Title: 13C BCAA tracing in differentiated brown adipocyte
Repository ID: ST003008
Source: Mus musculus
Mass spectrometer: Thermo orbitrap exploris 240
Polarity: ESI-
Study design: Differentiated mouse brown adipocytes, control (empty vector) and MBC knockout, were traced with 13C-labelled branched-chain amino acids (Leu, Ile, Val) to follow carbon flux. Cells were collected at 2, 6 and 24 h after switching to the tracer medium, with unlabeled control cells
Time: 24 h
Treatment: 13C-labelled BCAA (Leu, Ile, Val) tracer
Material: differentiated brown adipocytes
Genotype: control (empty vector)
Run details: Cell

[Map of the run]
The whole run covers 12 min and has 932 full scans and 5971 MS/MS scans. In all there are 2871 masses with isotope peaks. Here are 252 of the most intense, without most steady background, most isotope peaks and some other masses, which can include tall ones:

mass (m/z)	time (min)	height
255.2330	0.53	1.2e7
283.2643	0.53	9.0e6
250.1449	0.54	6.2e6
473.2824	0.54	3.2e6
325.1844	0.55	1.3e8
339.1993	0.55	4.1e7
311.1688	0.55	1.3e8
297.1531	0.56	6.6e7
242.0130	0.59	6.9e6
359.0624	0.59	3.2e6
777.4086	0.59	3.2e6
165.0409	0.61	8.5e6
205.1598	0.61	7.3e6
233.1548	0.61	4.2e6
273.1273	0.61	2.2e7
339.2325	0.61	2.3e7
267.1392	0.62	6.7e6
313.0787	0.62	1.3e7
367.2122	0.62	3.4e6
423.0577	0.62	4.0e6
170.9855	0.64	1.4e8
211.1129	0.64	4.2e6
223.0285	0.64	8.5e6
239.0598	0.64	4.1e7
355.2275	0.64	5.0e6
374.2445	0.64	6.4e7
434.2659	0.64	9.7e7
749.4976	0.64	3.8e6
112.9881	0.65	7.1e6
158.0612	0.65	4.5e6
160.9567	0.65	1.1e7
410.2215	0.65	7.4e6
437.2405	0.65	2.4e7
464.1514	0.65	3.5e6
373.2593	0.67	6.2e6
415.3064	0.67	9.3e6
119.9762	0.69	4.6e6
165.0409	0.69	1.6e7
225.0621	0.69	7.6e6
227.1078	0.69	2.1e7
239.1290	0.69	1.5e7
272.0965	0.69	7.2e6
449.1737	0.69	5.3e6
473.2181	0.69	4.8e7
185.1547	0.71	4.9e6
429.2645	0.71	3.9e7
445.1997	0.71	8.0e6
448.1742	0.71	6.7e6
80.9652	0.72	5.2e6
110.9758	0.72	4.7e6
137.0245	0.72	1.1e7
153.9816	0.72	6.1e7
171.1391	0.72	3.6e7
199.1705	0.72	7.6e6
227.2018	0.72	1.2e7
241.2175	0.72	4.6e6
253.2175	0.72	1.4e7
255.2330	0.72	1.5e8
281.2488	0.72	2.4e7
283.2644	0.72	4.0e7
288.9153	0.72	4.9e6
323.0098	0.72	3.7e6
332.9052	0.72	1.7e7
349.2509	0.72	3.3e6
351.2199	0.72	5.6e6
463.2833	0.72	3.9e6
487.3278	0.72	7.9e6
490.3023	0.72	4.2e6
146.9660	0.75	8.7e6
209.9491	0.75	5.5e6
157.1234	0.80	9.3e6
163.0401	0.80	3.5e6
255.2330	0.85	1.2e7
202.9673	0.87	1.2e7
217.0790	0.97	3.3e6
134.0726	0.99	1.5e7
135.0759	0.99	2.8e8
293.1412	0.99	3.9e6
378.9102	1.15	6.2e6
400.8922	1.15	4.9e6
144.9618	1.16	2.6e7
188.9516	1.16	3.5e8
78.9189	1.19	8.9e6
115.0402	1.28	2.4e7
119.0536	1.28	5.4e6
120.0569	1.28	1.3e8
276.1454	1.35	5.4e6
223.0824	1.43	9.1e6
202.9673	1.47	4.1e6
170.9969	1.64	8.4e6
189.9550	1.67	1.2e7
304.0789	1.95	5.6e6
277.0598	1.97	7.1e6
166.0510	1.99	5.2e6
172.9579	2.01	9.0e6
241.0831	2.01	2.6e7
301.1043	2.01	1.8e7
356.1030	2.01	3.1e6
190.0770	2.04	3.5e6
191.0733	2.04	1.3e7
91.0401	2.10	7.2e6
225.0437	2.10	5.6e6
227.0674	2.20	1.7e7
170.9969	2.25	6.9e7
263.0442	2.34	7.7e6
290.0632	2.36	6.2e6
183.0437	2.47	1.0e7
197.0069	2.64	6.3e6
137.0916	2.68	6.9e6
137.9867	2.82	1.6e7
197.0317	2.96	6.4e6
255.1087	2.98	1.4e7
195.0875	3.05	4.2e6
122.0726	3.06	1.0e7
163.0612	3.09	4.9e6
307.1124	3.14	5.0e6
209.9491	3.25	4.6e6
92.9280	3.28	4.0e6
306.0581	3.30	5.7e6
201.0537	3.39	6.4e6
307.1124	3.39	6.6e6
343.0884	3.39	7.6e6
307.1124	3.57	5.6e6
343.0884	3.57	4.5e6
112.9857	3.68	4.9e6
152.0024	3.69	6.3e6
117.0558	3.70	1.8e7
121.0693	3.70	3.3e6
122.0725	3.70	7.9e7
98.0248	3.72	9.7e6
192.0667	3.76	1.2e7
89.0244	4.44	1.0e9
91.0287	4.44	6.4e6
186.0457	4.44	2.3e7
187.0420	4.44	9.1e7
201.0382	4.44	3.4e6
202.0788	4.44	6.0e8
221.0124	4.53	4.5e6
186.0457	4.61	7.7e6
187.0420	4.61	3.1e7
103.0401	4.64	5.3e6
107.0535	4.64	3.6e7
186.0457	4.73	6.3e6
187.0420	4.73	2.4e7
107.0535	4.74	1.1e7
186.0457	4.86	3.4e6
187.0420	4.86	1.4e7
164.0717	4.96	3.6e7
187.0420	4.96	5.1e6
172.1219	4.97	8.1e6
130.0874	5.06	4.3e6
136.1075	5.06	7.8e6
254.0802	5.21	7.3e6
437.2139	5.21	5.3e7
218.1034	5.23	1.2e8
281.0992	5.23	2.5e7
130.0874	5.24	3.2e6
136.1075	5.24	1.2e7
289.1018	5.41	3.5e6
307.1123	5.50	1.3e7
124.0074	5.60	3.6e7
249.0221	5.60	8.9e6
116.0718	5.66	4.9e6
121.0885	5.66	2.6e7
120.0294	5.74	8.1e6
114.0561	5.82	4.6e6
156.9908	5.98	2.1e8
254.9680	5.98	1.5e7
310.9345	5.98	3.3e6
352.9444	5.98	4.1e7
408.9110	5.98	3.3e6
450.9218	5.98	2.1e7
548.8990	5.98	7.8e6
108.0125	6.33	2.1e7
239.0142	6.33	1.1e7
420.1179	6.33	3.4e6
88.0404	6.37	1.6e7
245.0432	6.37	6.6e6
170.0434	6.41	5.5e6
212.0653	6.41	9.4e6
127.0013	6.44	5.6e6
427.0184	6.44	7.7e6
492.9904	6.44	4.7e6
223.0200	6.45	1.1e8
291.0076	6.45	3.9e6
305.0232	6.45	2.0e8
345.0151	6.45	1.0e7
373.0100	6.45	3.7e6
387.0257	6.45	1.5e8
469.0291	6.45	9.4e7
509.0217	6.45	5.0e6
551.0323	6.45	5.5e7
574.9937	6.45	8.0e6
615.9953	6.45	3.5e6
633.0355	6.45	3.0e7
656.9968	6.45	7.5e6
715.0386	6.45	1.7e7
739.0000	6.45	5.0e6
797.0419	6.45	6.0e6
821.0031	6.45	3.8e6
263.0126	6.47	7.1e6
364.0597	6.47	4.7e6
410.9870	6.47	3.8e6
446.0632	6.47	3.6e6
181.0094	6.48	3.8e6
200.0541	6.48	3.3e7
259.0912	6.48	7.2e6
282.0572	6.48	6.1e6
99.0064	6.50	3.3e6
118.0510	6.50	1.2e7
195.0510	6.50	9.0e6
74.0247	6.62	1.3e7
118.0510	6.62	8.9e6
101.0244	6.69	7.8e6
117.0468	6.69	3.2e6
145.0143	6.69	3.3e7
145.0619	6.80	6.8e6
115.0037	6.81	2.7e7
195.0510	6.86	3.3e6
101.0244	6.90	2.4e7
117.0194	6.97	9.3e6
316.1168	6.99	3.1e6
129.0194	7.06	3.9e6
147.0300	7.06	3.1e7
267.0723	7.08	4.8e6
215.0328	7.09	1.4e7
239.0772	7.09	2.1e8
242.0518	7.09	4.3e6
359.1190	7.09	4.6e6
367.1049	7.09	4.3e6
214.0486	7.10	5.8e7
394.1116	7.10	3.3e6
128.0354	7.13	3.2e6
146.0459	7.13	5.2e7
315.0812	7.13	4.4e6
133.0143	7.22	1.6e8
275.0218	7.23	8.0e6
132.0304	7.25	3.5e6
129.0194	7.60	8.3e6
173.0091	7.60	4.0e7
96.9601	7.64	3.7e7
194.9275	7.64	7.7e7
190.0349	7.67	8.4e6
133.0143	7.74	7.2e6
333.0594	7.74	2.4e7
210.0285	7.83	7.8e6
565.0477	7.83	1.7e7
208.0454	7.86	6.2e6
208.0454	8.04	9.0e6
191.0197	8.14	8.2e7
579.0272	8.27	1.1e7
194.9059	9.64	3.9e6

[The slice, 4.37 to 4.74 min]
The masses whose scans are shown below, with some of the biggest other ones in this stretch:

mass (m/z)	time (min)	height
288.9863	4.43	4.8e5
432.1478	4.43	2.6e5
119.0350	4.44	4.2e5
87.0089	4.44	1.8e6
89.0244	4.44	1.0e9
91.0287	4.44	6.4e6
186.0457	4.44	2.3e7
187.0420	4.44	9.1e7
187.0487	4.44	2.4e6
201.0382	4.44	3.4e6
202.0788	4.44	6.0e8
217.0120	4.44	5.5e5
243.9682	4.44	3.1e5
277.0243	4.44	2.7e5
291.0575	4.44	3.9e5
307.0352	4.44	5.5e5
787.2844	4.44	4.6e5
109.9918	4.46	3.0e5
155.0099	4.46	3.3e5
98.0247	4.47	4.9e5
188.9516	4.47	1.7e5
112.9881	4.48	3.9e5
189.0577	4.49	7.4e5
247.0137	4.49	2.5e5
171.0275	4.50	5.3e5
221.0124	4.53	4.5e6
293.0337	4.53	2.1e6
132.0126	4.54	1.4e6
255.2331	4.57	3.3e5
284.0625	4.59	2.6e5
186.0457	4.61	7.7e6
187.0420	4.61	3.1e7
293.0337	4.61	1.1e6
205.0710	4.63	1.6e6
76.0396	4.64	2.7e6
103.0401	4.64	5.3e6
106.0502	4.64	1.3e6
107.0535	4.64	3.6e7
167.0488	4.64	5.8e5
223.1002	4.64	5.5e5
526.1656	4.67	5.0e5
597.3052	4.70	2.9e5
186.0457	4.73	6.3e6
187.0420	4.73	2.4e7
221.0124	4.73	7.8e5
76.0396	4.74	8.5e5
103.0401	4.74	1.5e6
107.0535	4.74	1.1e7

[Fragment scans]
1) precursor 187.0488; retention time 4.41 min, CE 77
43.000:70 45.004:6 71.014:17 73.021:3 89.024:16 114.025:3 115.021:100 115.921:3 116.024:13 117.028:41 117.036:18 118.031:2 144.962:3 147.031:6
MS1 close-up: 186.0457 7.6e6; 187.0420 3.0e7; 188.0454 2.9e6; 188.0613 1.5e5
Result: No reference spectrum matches. No formula scored well. By mass alone: 71.014 C3H3O2-. The spectrum may be mixed.

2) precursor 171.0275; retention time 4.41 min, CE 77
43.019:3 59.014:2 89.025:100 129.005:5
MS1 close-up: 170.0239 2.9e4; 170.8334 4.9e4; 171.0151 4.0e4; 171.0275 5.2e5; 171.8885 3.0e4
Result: Likely formula C4H8O3 ([M-H+HCOONa]-, ion C5H8NaO5-). Another ion of the same compound would help confirm this.
Peak formulas, by exact mass: 89.025 C3H5O3- (loss of C2H3NaO2)

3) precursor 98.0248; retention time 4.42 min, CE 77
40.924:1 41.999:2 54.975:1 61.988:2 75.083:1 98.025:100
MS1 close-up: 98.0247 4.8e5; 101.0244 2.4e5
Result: The ion is C4H4NO2-.

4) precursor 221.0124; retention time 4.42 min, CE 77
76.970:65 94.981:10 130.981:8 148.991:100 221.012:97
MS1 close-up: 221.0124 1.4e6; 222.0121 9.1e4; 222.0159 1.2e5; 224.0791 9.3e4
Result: Ion C7H9O6S-; neutral C7H10O6S, RDBE 3; structure open.
Peak formulas, by exact mass: 76.970 CHO2S- (loss of C6H8O4); 94.981 CH3O3S- (loss of C6H6O3); 130.981 C4H3O3S- (loss of C3H6O3); 148.991 C4H5O4S- (loss of C3H4O2); 221.012 C7H9O6S- precursor

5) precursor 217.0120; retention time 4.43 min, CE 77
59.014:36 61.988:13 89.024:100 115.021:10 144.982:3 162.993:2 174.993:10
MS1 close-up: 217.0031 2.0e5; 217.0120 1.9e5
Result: Tentative composition C4H10O8P-. Another ion of the same compound would help confirm this. The spectrum may be mixed.
Peak formulas, by exact mass: 59.014 C2H3O2- (loss of C2H7O6P); 89.024 C3H5O3- (loss of CH5O5P)

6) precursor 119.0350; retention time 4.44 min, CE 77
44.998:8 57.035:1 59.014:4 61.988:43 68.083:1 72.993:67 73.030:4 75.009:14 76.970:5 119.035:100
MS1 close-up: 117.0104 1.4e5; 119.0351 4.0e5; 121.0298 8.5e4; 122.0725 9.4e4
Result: The ion is C4H7O4-.
Peak formulas, by exact mass: 44.998 CHO2- (loss of C3H6O2); 59.014 C2H3O2- (loss of C2H4O2); 72.993 C2HO3- (loss of C2H6O); 73.030 C3H5O2- (loss of CH2O2); 75.009 C2H3O3- (loss of C2H4O); 119.035 C4H7O4- precursor

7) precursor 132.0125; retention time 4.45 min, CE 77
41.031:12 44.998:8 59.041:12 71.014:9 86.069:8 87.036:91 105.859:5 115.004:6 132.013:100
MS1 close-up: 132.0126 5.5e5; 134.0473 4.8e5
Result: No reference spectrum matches. No formula scored well. By mass alone: 71.014 C3H3O2-.

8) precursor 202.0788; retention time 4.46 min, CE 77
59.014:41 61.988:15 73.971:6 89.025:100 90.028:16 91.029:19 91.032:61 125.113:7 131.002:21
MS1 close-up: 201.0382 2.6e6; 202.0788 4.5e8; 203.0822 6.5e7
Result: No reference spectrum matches. No formula scored well.

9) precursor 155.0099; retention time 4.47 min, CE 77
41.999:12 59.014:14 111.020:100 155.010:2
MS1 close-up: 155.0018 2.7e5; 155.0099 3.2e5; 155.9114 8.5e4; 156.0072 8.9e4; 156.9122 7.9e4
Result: Likely formula C5H4N2O4 ([M-H]-, ion C5H3N2O4-). Likely class: Diazines.
Structure candidates for C5H4N2O4 [M-H]-, most likely first: Orotic acid, O=C(O)c1cc(O)nc(O)n1 0.49; something else 0.51
Peak formulas, by exact mass: 41.999 CNO- (loss of C4H3NO3); 59.014 C2H3O2- (loss of C3N2O2); 111.020 C4H3N2O2- (loss of CO2); 155.010 C5H3N2O4- precursor

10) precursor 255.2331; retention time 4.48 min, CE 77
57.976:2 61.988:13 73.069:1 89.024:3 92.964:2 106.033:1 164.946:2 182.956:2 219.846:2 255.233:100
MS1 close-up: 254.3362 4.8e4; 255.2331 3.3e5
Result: Tentative composition C16H31O2-.

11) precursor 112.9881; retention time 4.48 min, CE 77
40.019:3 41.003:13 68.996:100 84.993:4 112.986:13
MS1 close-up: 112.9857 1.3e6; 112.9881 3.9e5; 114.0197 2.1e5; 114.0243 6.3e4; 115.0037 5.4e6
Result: Likely formula C4H2O4 ([M-H]-, ion C4HO4-).

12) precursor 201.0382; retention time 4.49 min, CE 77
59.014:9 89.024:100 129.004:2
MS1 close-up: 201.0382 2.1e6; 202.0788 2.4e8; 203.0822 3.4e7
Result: Likely formula C6H12O6 ([M+Na-2H]-, ion C6H10NaO6-). Another ion of the same compound would help confirm this.
Peak formulas, by exact mass: 59.014 C2H3O2- (loss of C4H7NaO4); 89.024 C3H5O3- (loss of C3H5NaO3)

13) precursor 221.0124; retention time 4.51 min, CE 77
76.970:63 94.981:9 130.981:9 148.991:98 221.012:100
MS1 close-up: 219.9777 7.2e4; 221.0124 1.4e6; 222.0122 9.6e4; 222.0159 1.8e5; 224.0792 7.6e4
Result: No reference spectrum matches. Tentative formulas, best first: C7H9O6S- 0.86. Top candidate: [M-H]- of C7H10O6S. If C7H9O6S-: peaks explained: 148.991 C4H5O4S-, 130.981 C4H3O3S-, 94.981 CH3O3S-, 76.970 CHO2S-.

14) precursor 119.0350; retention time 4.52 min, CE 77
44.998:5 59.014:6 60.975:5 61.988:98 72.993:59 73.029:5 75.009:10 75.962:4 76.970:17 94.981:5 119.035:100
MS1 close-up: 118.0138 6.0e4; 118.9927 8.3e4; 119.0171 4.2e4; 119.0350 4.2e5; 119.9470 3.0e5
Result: The ion is C4H7O4-.

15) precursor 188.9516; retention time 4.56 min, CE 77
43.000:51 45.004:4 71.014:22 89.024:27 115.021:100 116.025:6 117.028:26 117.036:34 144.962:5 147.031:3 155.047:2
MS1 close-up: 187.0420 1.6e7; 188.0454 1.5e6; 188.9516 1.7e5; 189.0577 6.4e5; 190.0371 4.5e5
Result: Likely formula C7H4Cl2O2 ([M-H]-, ion C7H3Cl2O2-). The spectrum may be mixed.

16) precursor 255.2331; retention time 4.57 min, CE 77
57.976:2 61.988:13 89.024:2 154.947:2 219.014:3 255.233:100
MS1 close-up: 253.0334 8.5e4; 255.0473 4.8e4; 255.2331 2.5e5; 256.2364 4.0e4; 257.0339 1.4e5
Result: Tentative composition C16H31O2-.

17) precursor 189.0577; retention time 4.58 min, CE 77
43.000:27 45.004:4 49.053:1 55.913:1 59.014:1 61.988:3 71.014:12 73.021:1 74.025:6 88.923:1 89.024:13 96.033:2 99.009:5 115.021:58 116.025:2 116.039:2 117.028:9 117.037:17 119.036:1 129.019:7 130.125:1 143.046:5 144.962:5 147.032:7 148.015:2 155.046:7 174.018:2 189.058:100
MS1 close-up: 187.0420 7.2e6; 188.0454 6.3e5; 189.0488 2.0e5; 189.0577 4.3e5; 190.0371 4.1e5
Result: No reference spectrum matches. No formula scored well. Neutral losses: C6H10O4 to 43.000. By mass alone: 99.009 C4H3O3-, 89.024 C3H5O3-, 71.014 C3H3O2-. Possible markers: 89.024 (lactate). The spectrum may be mixed.

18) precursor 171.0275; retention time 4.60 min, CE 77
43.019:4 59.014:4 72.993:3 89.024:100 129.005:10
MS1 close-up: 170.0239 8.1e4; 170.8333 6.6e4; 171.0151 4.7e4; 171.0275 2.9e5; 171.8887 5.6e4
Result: [M-H+HCOONa]- of C4H8O3; best candidate, uncertain: 3-Hydroxyisobutyric acid, CC(CO)C(=O)O. Another ion of the same compound would help confirm this.
Peak formulas, by exact mass: 43.019 C2H3O- (loss of C3H5NaO4); 59.014 C2H3O2- (loss of C3H5NaO3); 89.024 C3H5O3- (loss of C2H3NaO2)

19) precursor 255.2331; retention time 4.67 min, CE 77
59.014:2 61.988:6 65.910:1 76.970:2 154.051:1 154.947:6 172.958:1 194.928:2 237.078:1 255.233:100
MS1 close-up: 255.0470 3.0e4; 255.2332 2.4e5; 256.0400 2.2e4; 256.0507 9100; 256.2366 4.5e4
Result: The ion is C16H31O2-.

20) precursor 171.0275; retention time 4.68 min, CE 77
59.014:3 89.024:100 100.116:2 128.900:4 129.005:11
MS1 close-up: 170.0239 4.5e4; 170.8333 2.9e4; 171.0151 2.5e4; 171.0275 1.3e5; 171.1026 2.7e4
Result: [M-H+HCOONa]- of C4H8O3; best candidate, uncertain: 3-Hydroxyisobutyric acid, CC(CO)C(=O)O. Another ion of the same compound would help confirm this.
Peak formulas, by exact mass: 89.024 C3H5O3- (loss of C2H3NaO2)

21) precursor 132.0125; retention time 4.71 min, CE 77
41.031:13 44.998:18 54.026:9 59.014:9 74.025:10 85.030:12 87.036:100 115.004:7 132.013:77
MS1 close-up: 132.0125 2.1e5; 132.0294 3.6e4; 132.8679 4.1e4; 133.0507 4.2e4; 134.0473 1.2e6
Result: The ion is C4H6NO2S-. A better scan would help confirm this.

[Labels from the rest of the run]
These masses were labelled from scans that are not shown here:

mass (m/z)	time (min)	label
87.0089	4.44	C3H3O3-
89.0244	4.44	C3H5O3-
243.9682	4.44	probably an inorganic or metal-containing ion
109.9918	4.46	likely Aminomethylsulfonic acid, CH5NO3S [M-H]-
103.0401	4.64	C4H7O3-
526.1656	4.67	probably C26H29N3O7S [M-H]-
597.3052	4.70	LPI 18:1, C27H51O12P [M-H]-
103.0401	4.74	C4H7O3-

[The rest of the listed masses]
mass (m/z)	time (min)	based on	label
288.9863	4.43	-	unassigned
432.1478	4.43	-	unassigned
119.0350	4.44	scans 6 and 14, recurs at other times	C4H7O4- (perhaps background, or a peak's tail)
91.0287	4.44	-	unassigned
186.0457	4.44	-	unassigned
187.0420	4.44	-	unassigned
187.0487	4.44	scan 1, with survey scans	probably an isotope peak of 186.0457
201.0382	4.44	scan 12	probably C6H12O6 [M+Na-2H]-
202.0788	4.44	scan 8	unassigned
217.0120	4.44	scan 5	tentatively C4H10O8P- (the spectrum may be mixed)
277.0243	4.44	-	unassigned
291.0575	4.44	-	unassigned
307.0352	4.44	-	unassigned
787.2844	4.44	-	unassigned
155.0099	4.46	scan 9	probably C5H4N2O4 [M-H]-
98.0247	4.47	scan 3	probably C4H4NO2-
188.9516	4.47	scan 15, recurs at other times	probably C7H4Cl2O2 [M-H]- (the spectrum may be mixed) (perhaps background, or a peak's tail)
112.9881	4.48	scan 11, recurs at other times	probably C4H2O4 [M-H]- (perhaps background, or a peak's tail)
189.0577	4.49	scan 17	unassigned
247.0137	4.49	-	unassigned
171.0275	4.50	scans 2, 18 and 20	tentatively 3-Hydroxyisobutyric acid, C4H8O3 [M-H+HCOONa]-
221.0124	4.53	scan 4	C7H9O6S-
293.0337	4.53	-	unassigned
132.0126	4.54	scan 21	probably C4H6NO2S-
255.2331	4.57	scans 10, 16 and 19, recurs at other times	tentatively C16H31O2- (perhaps background, or a peak's tail)
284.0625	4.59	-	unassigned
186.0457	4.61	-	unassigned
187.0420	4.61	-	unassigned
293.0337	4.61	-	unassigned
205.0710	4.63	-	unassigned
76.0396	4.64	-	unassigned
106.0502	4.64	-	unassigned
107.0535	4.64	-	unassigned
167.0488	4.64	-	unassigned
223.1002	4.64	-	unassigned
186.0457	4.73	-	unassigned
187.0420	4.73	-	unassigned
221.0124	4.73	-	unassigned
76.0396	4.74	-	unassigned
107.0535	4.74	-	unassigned